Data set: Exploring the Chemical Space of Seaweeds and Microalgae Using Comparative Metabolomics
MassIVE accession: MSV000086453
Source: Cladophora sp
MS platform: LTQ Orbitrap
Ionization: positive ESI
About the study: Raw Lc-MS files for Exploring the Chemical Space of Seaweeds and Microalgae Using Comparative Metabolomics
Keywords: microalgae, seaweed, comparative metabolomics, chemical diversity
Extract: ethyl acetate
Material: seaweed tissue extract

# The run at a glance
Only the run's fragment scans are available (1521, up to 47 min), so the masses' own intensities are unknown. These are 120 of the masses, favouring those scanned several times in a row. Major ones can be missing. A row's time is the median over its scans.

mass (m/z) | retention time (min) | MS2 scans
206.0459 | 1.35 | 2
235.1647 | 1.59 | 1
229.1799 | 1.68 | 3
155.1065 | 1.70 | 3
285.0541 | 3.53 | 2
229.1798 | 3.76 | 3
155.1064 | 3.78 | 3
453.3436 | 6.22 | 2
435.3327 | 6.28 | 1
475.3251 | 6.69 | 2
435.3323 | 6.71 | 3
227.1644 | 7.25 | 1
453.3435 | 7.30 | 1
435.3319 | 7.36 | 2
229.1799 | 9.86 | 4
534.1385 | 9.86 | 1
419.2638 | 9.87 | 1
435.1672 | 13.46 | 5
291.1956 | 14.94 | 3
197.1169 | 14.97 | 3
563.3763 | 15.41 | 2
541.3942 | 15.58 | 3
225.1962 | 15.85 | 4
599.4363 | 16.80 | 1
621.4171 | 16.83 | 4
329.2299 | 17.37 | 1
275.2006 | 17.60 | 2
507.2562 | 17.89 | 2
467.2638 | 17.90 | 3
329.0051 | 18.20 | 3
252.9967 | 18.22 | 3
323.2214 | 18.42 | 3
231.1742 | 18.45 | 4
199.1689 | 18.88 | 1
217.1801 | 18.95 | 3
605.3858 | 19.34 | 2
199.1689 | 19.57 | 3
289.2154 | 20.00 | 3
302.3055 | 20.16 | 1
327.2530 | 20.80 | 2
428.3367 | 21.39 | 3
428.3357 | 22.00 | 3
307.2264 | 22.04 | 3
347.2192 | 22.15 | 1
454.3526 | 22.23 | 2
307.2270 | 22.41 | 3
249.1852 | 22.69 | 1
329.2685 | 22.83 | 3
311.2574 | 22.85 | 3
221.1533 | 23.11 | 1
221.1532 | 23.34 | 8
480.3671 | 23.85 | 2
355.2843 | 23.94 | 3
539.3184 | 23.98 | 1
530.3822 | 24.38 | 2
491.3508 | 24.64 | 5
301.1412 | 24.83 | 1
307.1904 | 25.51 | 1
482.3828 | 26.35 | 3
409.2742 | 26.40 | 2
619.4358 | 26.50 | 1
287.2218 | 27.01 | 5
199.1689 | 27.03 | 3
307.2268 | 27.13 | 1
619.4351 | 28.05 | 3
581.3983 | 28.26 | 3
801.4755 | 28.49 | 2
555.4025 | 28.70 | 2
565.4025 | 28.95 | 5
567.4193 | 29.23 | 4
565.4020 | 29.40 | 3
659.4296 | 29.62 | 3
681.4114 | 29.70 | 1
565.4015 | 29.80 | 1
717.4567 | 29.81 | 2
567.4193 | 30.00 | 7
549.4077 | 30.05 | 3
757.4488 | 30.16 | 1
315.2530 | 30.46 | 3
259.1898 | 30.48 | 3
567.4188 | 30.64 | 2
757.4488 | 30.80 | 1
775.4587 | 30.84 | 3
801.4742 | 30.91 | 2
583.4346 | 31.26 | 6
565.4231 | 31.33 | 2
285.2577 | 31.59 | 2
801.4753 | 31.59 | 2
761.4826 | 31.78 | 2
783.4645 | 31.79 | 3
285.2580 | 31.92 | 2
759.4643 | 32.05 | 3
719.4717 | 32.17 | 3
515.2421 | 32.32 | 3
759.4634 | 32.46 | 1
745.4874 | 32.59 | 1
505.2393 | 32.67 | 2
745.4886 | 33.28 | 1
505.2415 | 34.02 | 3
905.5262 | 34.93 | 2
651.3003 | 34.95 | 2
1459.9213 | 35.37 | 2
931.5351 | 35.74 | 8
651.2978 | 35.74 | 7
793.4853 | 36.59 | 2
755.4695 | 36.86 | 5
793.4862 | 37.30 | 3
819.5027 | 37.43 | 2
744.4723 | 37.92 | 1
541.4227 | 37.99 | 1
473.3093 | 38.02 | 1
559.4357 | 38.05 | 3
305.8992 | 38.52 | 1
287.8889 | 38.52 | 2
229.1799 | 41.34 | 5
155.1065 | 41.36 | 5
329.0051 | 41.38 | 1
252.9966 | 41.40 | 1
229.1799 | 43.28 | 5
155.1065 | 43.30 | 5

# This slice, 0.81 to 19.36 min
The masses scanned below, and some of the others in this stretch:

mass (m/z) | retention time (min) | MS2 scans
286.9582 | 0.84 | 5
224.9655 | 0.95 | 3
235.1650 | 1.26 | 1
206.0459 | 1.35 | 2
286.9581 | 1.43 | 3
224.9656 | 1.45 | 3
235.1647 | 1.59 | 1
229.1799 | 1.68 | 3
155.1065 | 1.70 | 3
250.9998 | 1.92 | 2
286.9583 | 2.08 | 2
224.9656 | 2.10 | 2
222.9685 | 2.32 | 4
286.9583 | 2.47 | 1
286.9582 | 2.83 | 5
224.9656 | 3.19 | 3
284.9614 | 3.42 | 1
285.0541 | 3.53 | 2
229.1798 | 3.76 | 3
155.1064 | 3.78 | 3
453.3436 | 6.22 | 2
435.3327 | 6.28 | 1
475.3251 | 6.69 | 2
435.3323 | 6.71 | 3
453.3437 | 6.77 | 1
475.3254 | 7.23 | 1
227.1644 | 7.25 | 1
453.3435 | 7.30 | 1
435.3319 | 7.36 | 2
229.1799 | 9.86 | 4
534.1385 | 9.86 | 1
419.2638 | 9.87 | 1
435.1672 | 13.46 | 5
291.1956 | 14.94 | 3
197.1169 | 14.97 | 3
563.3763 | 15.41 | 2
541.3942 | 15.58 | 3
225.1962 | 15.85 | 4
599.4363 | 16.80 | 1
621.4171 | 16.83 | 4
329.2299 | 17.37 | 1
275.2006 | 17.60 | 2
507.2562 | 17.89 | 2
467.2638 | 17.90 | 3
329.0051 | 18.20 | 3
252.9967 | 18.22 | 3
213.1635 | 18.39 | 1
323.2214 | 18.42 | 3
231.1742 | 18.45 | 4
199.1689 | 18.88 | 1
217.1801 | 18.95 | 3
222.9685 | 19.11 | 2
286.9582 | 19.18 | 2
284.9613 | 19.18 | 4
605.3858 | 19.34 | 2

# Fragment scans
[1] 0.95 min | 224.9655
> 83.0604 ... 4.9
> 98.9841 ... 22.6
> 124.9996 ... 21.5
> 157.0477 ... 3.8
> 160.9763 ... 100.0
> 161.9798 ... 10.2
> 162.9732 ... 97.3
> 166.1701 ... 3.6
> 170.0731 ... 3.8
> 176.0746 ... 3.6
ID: Reads as inorganic or metal-containing ion.

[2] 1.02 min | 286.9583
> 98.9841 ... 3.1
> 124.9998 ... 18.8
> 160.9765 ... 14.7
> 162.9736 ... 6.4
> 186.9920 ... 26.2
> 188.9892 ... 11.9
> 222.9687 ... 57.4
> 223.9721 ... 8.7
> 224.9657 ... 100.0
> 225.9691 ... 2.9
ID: The ion is C6H13Cl3O4P+. What was isolated is the M+2 isotope of that ion.

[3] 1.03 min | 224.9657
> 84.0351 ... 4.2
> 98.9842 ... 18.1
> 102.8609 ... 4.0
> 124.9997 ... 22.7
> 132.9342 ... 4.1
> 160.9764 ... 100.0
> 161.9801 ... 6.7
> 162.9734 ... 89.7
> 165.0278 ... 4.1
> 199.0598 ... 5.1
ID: Reads as inorganic or metal-containing ion.

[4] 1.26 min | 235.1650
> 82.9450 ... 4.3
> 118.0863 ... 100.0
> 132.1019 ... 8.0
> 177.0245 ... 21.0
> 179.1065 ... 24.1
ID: The ion at 118.0863 would be the monomer if this is a proton-bound dimer. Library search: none. Ranked ion formulas (unconfirmed): C10H23N2O4+ 0.17.

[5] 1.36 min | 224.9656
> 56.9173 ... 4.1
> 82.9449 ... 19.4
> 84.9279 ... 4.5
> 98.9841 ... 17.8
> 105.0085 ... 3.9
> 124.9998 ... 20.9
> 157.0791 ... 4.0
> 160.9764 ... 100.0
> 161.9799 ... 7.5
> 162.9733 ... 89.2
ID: Reads as inorganic or metal-containing ion.

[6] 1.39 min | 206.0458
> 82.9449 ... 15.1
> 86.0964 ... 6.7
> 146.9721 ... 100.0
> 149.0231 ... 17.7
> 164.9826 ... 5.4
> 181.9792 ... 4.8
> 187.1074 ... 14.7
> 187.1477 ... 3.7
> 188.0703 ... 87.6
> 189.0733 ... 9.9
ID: Ion formula probably C5H13NNaO4S+. This spectrum alone may not be enough to confirm it.

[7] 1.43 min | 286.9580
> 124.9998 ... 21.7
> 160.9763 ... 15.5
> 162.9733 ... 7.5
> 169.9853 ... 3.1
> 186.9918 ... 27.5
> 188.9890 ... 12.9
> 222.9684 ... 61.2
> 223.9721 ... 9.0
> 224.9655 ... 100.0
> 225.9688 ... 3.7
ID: Reads as inorganic or metal-containing ion.

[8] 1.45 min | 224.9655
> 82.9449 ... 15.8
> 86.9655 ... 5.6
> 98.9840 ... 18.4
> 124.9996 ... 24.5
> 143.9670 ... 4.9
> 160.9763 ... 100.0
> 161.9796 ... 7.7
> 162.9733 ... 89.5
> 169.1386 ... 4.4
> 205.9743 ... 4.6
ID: Reads as inorganic or metal-containing ion.

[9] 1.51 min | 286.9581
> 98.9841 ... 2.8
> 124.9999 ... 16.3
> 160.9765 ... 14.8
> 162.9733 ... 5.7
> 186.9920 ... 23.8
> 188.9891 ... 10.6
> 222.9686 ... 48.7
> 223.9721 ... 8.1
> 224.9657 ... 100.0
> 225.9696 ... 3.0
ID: Reads as inorganic or metal-containing ion.

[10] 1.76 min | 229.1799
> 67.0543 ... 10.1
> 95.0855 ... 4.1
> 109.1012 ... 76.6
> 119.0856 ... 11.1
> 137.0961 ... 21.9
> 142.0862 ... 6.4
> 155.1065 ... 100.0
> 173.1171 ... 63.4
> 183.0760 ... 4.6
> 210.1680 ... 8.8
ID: Likely formula C13H24O3 ([M+H]+, ion C13H25O3+).
Assigned peaks:
  173.1171: C9H17O3+ loss of C4H8
  155.1065: C9H15O2+ loss of C4H10O
  119.0856: C9H11+
  109.1012: C8H13+ loss of C5H12O3
  95.0855: C7H11+ loss of C6H14O3
  67.0543: C5H7+ loss of C8H18O3

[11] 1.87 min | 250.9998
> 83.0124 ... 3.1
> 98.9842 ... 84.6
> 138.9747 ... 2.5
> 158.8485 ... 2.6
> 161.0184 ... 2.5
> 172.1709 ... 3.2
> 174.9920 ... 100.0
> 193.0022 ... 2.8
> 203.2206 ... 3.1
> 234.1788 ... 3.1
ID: Ion formula probably C6H14Cl2O4P+.
Chance of each structure for C6H13Cl2O4P [M+H]+:
  Bis-(1-chloro-2-propyl) phosphate, CC(CCl)OP(=O)(O)OC(C)CCl 0.43
  other 0.57

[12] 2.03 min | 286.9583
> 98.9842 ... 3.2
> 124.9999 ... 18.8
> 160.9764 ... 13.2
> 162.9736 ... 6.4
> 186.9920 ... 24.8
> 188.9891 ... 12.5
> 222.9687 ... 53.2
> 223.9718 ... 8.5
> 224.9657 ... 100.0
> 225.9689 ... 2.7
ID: The ion is C6H13Cl3O4P+. What was isolated is the M+2 isotope of that ion.

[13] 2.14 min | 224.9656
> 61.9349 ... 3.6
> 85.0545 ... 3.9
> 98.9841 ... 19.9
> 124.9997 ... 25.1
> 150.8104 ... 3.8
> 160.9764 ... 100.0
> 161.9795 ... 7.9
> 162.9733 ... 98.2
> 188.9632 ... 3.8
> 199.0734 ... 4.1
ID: Reads as inorganic or metal-containing ion.

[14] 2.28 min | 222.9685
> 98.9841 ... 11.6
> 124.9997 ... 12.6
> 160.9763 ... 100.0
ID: Ion formula probably C4H10Cl2O4P+. Likely class: Organic phosphoric acids and derivatives. May be an in-source fragment.

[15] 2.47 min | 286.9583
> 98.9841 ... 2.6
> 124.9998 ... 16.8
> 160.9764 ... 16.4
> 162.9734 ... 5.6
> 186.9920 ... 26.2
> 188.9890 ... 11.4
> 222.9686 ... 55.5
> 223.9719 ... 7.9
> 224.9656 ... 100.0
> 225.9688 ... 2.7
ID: Ion formula probably C6H13Cl3O4P+. What was isolated is the M+2 isotope of that ion.

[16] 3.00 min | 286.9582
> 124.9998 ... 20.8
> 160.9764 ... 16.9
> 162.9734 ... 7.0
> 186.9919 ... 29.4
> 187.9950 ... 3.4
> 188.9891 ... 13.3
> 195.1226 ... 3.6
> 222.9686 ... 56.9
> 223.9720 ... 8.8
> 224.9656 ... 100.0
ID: Ion formula probably C6H13Cl3O4P+. What was isolated is the M+2 isotope of that ion.

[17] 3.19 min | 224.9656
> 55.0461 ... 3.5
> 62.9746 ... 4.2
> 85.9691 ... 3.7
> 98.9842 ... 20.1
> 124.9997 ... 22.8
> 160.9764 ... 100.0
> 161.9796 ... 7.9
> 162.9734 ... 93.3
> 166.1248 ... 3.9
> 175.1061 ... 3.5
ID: Reads as inorganic or metal-containing ion.

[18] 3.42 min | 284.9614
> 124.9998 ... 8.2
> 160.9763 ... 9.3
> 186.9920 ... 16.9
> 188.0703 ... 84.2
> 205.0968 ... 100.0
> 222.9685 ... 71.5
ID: The ion is C6H13Cl3O4P+. Much of the strong signal is not assigned to this ion.

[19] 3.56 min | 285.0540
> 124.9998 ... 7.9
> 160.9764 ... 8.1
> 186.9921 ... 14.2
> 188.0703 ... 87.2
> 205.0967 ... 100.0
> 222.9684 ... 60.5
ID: Likely formula C11H12N2O5S ([M+H]+, ion C11H13N2O5S+).
Chance of each structure for C11H12N2O5S [M+H]+:
  3-(1H-indol-3-yl)-2-(sulfoamino)propanoic acid, O=C(O)C(Cc1c[nH]c2ccccc12)NS(=O)(=O)O 0.41
  2-amino-3-(1-sulfoindol-3-yl)propanoic acid, NC(Cc1cn(S(=O)(=O)O)c2ccccc12)C(=O)O 0.10
  sulfo (2S)-2-amino-3-(1H-indol-3-yl)propanoate, NC(Cc1c[nH]c2ccccc12)C(=O)OS(=O)(=O)O 0.06
  other 0.43
Assigned peaks:
  205.0967: C11H13N2O2+ loss of SO3
  188.0703: C11H10NO2+ loss of H3NO3S

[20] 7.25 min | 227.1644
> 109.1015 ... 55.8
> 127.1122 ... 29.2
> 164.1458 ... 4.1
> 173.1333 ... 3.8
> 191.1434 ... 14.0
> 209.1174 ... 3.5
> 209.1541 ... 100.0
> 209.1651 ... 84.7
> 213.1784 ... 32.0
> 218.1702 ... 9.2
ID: Likely formula C13H22O3 ([M+H]+, ion C13H23O3+).
Assigned peaks:
  209.1541: C13H21O2+ loss of H2O
  191.1434: C13H19O+ loss of 2 H2O
  127.1122: C8H15O+ loss of C5H8O2
  109.1015: C8H13+ loss of C5H10O3

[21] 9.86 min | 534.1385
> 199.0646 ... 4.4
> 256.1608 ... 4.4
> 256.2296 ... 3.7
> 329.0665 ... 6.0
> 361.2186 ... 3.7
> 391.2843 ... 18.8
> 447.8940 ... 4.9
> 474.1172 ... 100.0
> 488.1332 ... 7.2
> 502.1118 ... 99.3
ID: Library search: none. Ranked ion formulas (unconfirmed): C20H28N3O12S+ 0.15. Losses from the precursor: CH4O to 502.1118, C2H4O2 to 474.1172.

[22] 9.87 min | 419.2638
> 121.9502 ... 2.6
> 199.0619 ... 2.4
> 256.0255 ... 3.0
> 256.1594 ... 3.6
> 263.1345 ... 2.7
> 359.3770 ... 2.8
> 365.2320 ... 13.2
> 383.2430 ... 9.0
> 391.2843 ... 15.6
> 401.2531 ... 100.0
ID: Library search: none. Ranked ion formulas (unconfirmed): C21H39O8+ 0.77. Top candidate: [M+H]+ of C21H38O8. If C21H39O8+: fragments: 401.2531 C21H37O7+, 383.2430 C21H35O6+, 365.2320 C21H33O5+. Losses from the precursor: H2O to 401.2531, 3 H2O to 365.2320.

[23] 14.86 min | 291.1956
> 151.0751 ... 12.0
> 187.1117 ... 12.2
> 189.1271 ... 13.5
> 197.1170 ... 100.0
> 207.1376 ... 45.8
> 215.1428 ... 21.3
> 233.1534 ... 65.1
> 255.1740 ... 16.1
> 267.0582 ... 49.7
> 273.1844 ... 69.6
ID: The ion is C18H27O3+.
Assigned peaks:
  273.1844: C18H25O2+ loss of H2O
  255.1740: C18H23O+ loss of 2 H2O
  233.1534: C15H21O2+ loss of C3H6O
  215.1428: C15H19O+ loss of C3H8O2
  207.1376: C13H19O2+ loss of C5H8O
  197.1170: C11H17O3+ loss of C7H10
  189.1271: C13H17O+ loss of C5H10O2
  187.1117: C13H15O+ loss of C5H12O2
  151.0751: C9H11O2+ loss of C9H16O

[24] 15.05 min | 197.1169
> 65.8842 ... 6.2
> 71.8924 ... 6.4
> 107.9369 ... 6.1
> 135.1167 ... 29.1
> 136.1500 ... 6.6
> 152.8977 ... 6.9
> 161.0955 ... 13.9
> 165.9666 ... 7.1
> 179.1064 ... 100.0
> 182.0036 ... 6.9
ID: Tentatively Loliolide, CC1(C)CC(O)CC2(C)OC(=O)C=C12 or a related isomer (C11H16O3, [M+H]+).
Chance of each structure for C11H16O3 [M+H]+:
  Loliolide, CC1(C)CC(O)CC2(C)OC(=O)C=C12 0.29
  1-hydroxy-8-methyl-4-oxatricyclo[4.3.1.13,8]undecan-5-one, CC12CC3CC(O)(CC(C1)C(=O)O3)C2 0.05
  4-hydroxy-4,8,8-trimethyl-9-oxabicyclo[4.2.1]non-1-en-3-one, CC1(C)CC2CC(C)(O)C(=O)C=C1O2 0.03
  other 0.63
Assigned peaks:
  179.1064: C11H15O2+ loss of H2O
  161.0955: C11H13O+ loss of 2 H2O
  135.1167: C10H15+ loss of CH2O3

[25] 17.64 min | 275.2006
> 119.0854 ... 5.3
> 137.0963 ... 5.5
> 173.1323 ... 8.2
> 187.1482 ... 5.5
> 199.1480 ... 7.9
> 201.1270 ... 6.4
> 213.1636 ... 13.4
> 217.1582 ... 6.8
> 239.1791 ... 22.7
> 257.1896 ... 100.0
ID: Likely formula C18H26O2 ([M+H]+, ion C18H27O2+).
Chance of each structure for C18H26O2 [M+H]+:
  CC(=O)C=CC=C(C)C=CC1=C(C)C(O)CCC1(C)C 0.21
  CC(=O)C=CC=C(C)C=CC12OC1(C)CCCC2(C)C 0.13
  Apo-13-zeaxanthinone, CC(=O)C=CC=C(C)C=CC1=C(C)CC(O)CC1(C)C 0.11
  other 0.55
Assigned peaks:
  257.1896: C18H25O+ loss of H2O
  239.1791: C18H23+ loss of 2 H2O
  217.1582: C15H21O+ loss of C3H6O
  213.1636: C16H21+ loss of C2H6O2
  201.1270: C14H17O+ loss of C4H10O
  199.1480: C15H19+ loss of C3H8O2
  187.1482: C14H19+ loss of C4H8O2
  173.1323: C13H17+ loss of C5H10O2
  137.0963: C9H13O+ loss of C9H14O
  119.0854: C9H11+ loss of C9H16O2

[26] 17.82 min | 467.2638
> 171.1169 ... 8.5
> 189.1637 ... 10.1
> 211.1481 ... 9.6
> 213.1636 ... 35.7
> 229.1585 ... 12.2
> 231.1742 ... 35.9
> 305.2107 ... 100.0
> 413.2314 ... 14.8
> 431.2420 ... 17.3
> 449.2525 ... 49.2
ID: The ion is C25H39O8+.
Assigned peaks:
  449.2525: C25H37O7+ loss of H2O
  431.2420: C25H35O6+ loss of 2 H2O
  413.2314: C25H33O5+ loss of 3 H2O
  305.2107: C19H29O3+ loss of C6H10O5
  231.1742: C16H23O+
  229.1585: C16H21O+
  213.1636: C16H21+
  211.1481: C16H19+
  189.1637: C14H21+
  171.1169: C13H15+

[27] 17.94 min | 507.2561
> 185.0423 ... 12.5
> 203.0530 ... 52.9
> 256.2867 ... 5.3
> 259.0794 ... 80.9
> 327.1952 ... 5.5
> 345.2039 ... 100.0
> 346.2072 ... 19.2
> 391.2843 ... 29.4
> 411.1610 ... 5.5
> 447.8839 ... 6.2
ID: Likely formula C25H40O9 ([M+Na]+, ion C25H40NaO9+).
Assigned peaks:
  345.2039: C19H30NaO4+ loss of C6H10O5
  259.0794: C9H16NaO7+
  203.0530: C6H12NaO6+
  185.0423: C6H10NaO5+

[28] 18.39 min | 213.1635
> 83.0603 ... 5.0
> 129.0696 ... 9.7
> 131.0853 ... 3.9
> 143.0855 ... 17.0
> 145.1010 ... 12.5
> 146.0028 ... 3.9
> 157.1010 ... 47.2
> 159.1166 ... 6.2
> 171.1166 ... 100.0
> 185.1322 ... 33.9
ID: The ion is C16H21+.
Chance of each structure for C16H22O [M+H-H2O]+:
  1,4a-dimethyl-2,3,4,9,10,10a-hexahydrophenanthren-1-ol, CC1(O)CCCC2(C)c3ccccc3CCC12 0.13
  1,1,4a-trimethyl-3,4,9,9a-tetrahydro-2H-fluoren-9-ol, CC1(C)CCCC2(C)c3ccccc3C(O)C12 0.07
  2,4a-dimethyl-1,3,4,9,10,10a-hexahydrophenanthren-2-ol, CC1(O)CCC2(C)c3ccccc3CCC2C1 0.05
  other 0.75
Assigned peaks:
  185.1322: C14H17+ loss of C2H4
  171.1166: C13H15+ loss of C3H6
  159.1166: C12H15+ loss of C4H6
  157.1010: C12H13+ loss of C4H8
  145.1010: C11H13+ loss of C5H8
  143.0855: C11H11+ loss of C5H10
  129.0696: C10H9+ loss of C6H12

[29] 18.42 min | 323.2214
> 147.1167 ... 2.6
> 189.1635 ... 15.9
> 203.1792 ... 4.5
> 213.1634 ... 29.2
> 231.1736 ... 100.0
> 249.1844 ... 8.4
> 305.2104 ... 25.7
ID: The ion is C19H31O4+.
Assigned peaks:
  305.2104: C19H29O3+ loss of H2O
  249.1844: C16H25O2+ loss of C3H6O2
  231.1736: C16H23O+ loss of C3H8O3
  213.1634: C16H21+
  203.1792: C15H23+ loss of C4H8O4
  189.1635: C14H21+ loss of C5H10O4

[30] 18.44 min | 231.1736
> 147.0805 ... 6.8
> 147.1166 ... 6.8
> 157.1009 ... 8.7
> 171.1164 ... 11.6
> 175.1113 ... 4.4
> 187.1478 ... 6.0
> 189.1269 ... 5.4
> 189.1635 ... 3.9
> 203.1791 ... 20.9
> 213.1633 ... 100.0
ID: Likely formula C16H22O ([M+H]+, ion C16H23O+).
Chance of each structure for C16H22O [M+H]+:
  CC(=CC=O)C1=CC2=C(CCCC2(C)C)CC1 0.28
  C=C1C(=O)CC2C=C(C)CCC=C(C)CCC12 0.06
  Cycloisolongifolene, 8,9-dehydro-9-formyl-, CC1(C)CC(C=O)=CC23C4CC(CC412)C3(C)C 0.04
  other 0.62
Assigned peaks:
  213.1633: C16H21+ loss of H2O
  203.1791: C15H23+ loss of CO
  189.1269: C13H17O+ loss of C3H6
  187.1478: C14H19+ loss of C2H4O
  175.1113: C12H15O+ loss of C4H8
  171.1164: C13H15+ loss of C3H8O
  157.1009: C12H13+ loss of C4H10O
  147.1166: C11H15+ loss of C5H8O
  147.0805: C10H11O+ loss of C6H12

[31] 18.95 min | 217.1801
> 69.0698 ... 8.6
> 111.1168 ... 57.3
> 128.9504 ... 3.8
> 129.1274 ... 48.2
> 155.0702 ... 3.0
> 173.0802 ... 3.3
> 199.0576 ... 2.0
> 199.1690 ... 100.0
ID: Likely formula C12H24O3 ([M+H]+, ion C12H25O3+).
Chance of each structure for C12H24O3 [M+H]+:
  CC(C)C(=O)OCC(C)(C)C(O)C(C)C 0.10
  3-hydroxy-2,4,4-trimethylpentyl 2-methylpropanoate, CC(C)C(=O)OCC(C)C(O)C(C)(C)C 0.03
  other 0.87
Assigned peaks:
  199.1690: C12H23O2+ loss of H2O
  129.1274: C8H17O+ loss of C4H8O2
  111.1168: C8H15+ loss of C4H10O3
  69.0698: C5H9+ loss of C7H16O3

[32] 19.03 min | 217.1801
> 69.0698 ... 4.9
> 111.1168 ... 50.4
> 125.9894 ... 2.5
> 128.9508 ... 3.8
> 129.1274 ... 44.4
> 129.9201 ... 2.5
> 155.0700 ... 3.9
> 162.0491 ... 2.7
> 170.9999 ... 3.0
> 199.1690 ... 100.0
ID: Likely formula C12H24O3 ([M+H]+, ion C12H25O3+).
Chance of each structure for C12H24O3 [M+H]+:
  CC(C)C(=O)OCC(C)(C)C(O)C(C)C 0.10
  3-hydroxy-2,4,4-trimethylpentyl 2-methylpropanoate, CC(C)C(=O)OCC(C)C(O)C(C)(C)C 0.03
  other 0.87
Assigned peaks:
  199.1690: C12H23O2+ loss of H2O
  129.1274: C8H17O+ loss of C4H8O2
  111.1168: C8H15+ loss of C4H10O3
  69.0698: C5H9+ loss of C7H16O3

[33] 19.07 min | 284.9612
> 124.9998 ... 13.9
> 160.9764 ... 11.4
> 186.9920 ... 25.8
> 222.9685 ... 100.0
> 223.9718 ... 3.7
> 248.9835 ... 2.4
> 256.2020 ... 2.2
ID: [M+H]+, C6H12Cl3O4P, O=P(OCCCl)(OCCCl)OCCCl, Tris(2-chloroethyl) phosphate [level 2] Regioisomers cannot be ruled out by MS2. (Organic acids and derivatives > Organic phosphoric acids and derivatives).
Assigned peaks:
  248.9835: C6H12Cl2O4P+ loss of HCl

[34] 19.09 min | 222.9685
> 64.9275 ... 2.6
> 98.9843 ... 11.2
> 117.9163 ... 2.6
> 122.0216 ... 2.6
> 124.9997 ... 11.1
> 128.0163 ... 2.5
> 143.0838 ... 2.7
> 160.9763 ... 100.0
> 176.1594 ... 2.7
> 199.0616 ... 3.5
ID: The ion is C4H10Cl2O4P+. May be an in-source fragment.

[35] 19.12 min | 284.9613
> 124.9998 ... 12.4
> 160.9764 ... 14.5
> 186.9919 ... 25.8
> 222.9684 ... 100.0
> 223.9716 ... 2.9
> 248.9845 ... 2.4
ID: Level 2: Tris(2-chloroethyl) phosphate | C6H12Cl3O4P | [M+H]+ | O(CCCl)P(=O)(OCCCl)OCCCl. Class: Organic acids and derivatives > Organic phosphoric acids and derivatives.
Assigned peaks:
  248.9845: C6H12Cl2O4P+ loss of HCl

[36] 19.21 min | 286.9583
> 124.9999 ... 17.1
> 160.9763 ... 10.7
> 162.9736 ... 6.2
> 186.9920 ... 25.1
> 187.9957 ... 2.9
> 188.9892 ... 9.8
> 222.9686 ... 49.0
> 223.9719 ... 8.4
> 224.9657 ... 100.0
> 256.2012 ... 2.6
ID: The ion is C6H13Cl3O4P+. What was isolated is the M+2 isotope of that ion.

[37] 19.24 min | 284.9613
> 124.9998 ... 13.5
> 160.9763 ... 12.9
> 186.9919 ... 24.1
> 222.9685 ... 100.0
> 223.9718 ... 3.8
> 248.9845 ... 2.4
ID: Putatively Tris(2-chloroethyl) phosphate (C6H12Cl3O4P, [M+H]+): O(CCCl)P(=O)(OCCCl)OCCCl. (Organic phosphoric acids and derivatives).
Assigned peaks:
  248.9845: C6H12Cl2O4P+ loss of HCl

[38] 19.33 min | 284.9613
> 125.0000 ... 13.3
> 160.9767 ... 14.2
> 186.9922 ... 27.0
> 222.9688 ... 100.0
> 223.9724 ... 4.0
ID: C6H12Cl3O4P, seen as [M+H]+. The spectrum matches Tris(2-chloroethyl) phosphate, O=P(OCCCl)(OCCCl)OCCCl (MSI level 2). (Organic phosphoric acids and derivatives)

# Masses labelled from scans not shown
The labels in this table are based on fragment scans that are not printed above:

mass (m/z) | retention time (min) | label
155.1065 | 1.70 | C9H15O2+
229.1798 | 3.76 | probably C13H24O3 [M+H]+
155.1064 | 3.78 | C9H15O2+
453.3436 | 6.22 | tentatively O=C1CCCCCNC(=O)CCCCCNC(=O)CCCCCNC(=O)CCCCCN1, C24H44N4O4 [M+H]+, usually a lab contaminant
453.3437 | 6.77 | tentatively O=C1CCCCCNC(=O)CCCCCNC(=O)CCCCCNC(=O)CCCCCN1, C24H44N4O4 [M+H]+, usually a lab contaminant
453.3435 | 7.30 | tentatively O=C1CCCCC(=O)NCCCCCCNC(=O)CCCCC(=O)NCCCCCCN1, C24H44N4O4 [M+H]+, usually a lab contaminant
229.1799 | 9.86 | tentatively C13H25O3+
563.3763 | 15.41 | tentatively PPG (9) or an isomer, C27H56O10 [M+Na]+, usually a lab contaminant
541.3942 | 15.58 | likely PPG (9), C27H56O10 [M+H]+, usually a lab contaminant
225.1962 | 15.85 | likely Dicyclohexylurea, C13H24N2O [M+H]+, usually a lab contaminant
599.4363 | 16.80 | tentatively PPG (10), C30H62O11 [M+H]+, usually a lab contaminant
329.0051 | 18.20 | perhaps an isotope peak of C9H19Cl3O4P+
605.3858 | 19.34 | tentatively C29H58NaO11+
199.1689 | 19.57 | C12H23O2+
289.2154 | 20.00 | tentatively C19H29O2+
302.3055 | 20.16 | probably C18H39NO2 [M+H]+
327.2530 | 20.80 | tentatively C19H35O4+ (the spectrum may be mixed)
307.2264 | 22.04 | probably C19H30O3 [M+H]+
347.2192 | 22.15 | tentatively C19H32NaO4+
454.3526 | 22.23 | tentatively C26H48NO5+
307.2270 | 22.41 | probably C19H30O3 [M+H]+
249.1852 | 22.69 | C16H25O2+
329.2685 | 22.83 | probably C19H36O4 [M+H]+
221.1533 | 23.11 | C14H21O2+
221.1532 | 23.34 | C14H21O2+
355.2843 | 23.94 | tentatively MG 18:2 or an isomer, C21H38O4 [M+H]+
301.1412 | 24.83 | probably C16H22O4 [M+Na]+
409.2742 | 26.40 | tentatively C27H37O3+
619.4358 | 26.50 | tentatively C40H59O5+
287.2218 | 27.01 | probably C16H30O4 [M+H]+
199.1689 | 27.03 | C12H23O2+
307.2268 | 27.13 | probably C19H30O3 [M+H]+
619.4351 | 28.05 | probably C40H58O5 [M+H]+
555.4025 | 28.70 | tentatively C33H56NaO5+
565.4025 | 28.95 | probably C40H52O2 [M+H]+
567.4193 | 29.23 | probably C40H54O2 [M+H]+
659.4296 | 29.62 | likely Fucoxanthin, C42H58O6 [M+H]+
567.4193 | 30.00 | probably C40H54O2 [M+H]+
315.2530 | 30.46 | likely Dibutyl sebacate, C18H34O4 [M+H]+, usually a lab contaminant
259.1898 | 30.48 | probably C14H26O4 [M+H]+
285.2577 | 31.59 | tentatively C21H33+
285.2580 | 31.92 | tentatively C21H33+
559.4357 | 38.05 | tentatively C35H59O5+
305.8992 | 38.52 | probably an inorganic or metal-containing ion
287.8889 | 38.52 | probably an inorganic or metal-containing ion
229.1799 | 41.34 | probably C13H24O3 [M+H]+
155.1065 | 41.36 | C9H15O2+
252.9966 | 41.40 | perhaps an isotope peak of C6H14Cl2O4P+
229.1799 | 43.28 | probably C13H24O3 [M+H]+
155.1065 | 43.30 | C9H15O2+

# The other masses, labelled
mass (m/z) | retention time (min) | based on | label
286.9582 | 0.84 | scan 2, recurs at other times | perhaps an isotope peak of C6H13Cl3O4P+ (perhaps background, or a peak's tail)
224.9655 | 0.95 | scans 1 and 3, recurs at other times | probably an inorganic or metal-containing ion (perhaps background, or a peak's tail)
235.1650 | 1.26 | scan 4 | unassigned
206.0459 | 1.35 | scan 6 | tentatively C5H13NNaO4S+
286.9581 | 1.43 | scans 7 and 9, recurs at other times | probably an inorganic or metal-containing ion (perhaps background, or a peak's tail)
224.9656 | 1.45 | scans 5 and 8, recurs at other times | probably an inorganic or metal-containing ion (perhaps background, or a peak's tail)
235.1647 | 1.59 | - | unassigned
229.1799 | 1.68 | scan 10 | probably C13H24O3 [M+H]+
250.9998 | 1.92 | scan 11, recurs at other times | tentatively C6H14Cl2O4P+ (perhaps background, or a peak's tail)
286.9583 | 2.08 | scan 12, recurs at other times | perhaps an isotope peak of C6H13Cl3O4P+ (perhaps background, or a peak's tail)
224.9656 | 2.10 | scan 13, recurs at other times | probably an inorganic or metal-containing ion (perhaps background, or a peak's tail)
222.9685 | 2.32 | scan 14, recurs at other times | tentatively C4H10Cl2O4P+ (perhaps background, or a peak's tail)
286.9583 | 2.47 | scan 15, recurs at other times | perhaps an isotope peak of C6H13Cl3O4P+ (perhaps background, or a peak's tail)
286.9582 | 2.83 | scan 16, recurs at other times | perhaps an isotope peak of C6H13Cl3O4P+ (perhaps background, or a peak's tail)
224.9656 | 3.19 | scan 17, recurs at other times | probably an inorganic or metal-containing ion (perhaps background, or a peak's tail)
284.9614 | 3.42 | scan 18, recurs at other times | probably C6H13Cl3O4P+ (the spectrum may be mixed) (perhaps background, or a peak's tail)
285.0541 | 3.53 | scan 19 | probably C11H12N2O5S [M+H]+
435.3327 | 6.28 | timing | probably [M+H-H2O]+ of the molecule that gives 453.3436 (tentatively O=C1CCCCCNC(=O)CCCCCNC(=O)CCCCCNC(=O)CCCCCN1), usually a lab contaminant
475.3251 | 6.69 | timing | probably [M+Na]+ of the molecule that gives 453.3437 (tentatively O=C1CCCCCNC(=O)CCCCCNC(=O)CCCCCNC(=O)CCCCCN1), usually a lab contaminant
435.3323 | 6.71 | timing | probably [M+H-H2O]+ of the molecule that gives 453.3437 (tentatively O=C1CCCCCNC(=O)CCCCCNC(=O)CCCCCNC(=O)CCCCCN1), usually a lab contaminant
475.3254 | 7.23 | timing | probably [M+Na]+ of the molecule that gives 453.3435 (tentatively O=C1CCCCC(=O)NCCCCCCNC(=O)CCCCC(=O)NCCCCCCN1), usually a lab contaminant
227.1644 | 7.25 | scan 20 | probably C13H22O3 [M+H]+
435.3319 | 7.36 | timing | probably [M+H-H2O]+ of the molecule that gives 453.3435 (tentatively O=C1CCCCC(=O)NCCCCCCNC(=O)CCCCC(=O)NCCCCCCN1), usually a lab contaminant
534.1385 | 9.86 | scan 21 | unassigned
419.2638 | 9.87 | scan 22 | unassigned
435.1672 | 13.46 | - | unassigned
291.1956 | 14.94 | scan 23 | C18H27O3+
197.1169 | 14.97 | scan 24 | tentatively Loliolide or an isomer, C11H16O3 [M+H]+
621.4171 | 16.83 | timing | probably [M+Na]+ of the molecule that gives 599.4363 (tentatively PPG (10)), usually a lab contaminant
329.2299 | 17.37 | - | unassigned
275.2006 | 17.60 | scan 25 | probably C18H26O2 [M+H]+
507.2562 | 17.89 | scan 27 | probably C25H40O9 [M+Na]+
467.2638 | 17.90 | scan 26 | C25H39O8+
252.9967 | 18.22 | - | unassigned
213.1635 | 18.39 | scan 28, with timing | probably [M+H-H2O]+ of the molecule that gives 231.1742 (C16H22O)
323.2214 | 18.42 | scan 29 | C19H31O4+
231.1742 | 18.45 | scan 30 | probably C16H22O [M+H]+
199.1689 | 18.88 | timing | probably [M+H-H2O]+ of the molecule that gives 217.1801 (C12H24O3)
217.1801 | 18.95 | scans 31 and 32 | probably C12H24O3 [M+H]+
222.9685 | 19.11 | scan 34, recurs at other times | probably C4H10Cl2O4P+ (perhaps background, or a peak's tail)
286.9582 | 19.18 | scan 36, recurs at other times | perhaps an isotope peak of C6H13Cl3O4P+ (perhaps background, or a peak's tail)
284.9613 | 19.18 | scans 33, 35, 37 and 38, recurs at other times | putatively Tris(2-chloroethyl) phosphate, C6H12Cl3O4P [M+H]+, usually a lab contaminant (perhaps background, or a peak's tail)
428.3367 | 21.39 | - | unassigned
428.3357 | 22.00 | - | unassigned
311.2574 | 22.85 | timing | probably [M+H-H2O]+ of the molecule that gives 329.2685 (C19H36O4)
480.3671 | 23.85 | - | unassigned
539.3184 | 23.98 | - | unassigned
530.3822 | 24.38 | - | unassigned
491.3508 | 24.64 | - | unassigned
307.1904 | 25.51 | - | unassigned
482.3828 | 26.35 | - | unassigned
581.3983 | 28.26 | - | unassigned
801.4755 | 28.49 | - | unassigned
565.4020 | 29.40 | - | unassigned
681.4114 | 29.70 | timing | probably [M+Na]+ of the molecule that gives 659.4296 (likely Fucoxanthin)
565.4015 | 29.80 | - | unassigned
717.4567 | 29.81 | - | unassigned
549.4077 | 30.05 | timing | probably [M+H-H2O]+ of the molecule that gives 567.4193 (C40H54O2)
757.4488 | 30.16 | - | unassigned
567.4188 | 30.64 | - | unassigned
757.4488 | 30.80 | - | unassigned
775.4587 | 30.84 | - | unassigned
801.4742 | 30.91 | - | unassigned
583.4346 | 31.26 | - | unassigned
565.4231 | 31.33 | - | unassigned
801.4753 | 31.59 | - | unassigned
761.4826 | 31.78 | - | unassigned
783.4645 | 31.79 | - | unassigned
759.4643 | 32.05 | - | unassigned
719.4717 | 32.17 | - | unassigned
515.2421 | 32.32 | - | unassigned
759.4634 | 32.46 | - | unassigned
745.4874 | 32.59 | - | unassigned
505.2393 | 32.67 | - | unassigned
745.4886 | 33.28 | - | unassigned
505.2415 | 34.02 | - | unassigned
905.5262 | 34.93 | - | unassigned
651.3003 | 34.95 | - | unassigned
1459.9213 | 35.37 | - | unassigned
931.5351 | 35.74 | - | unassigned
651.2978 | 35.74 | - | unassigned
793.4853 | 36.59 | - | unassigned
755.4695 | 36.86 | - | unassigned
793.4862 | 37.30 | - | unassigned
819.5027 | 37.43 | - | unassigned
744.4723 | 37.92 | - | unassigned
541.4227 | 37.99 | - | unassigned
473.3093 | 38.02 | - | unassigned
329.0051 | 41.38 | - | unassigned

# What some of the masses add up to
- At 6.22 min, 2 masses probably come from one molecule, tentatively O=C1CCCCCNC(=O)CCCCCNC(=O)CCCCCNC(=O)CCCCCN1 (C24H44N4O4), usually a lab contaminant: 453.3436 [M+H]+ and 435.3327 [M+H-H2O]+.
- At 6.77 min, 3 masses probably come from one molecule, tentatively O=C1CCCCCNC(=O)CCCCCNC(=O)CCCCCNC(=O)CCCCCN1 (C24H44N4O4), usually a lab contaminant: 453.3437 [M+H]+, 475.3251 [M+Na]+ and 435.3323 [M+H-H2O]+.
- At 7.30 min, 3 masses probably come from one molecule, tentatively O=C1CCCCC(=O)NCCCCCCNC(=O)CCCCC(=O)NCCCCCCN1 (C24H44N4O4), usually a lab contaminant: 453.3435 [M+H]+, 475.3254 [M+Na]+ and 435.3319 [M+H-H2O]+.
- At 16.80 min, 2 masses probably come from one molecule, tentatively PPG (10) (C30H62O11), usually a lab contaminant: 599.4363 [M+H]+ and 621.4171 [M+Na]+.
- At 18.45 min, 2 masses probably come from one molecule, C16H22O: 231.1742 [M+H]+ and 213.1635 [M+H-H2O]+.
- At 18.95 min, 2 masses probably come from one molecule, C12H24O3: 217.1801 [M+H]+ and 199.1689 [M+H-H2O]+.
- At 22.83 min, 2 masses probably come from one molecule, C19H36O4: 329.2685 [M+H]+ and 311.2574 [M+H-H2O]+.
- At 29.62 min, 2 masses probably come from one molecule, likely Fucoxanthin (C42H58O6): 659.4296 [M+H]+ and 681.4114 [M+Na]+.
- At 30.00 min, 2 masses probably come from one molecule, C40H54O2: 567.4193 [M+H]+ and 549.4077 [M+H-H2O]+.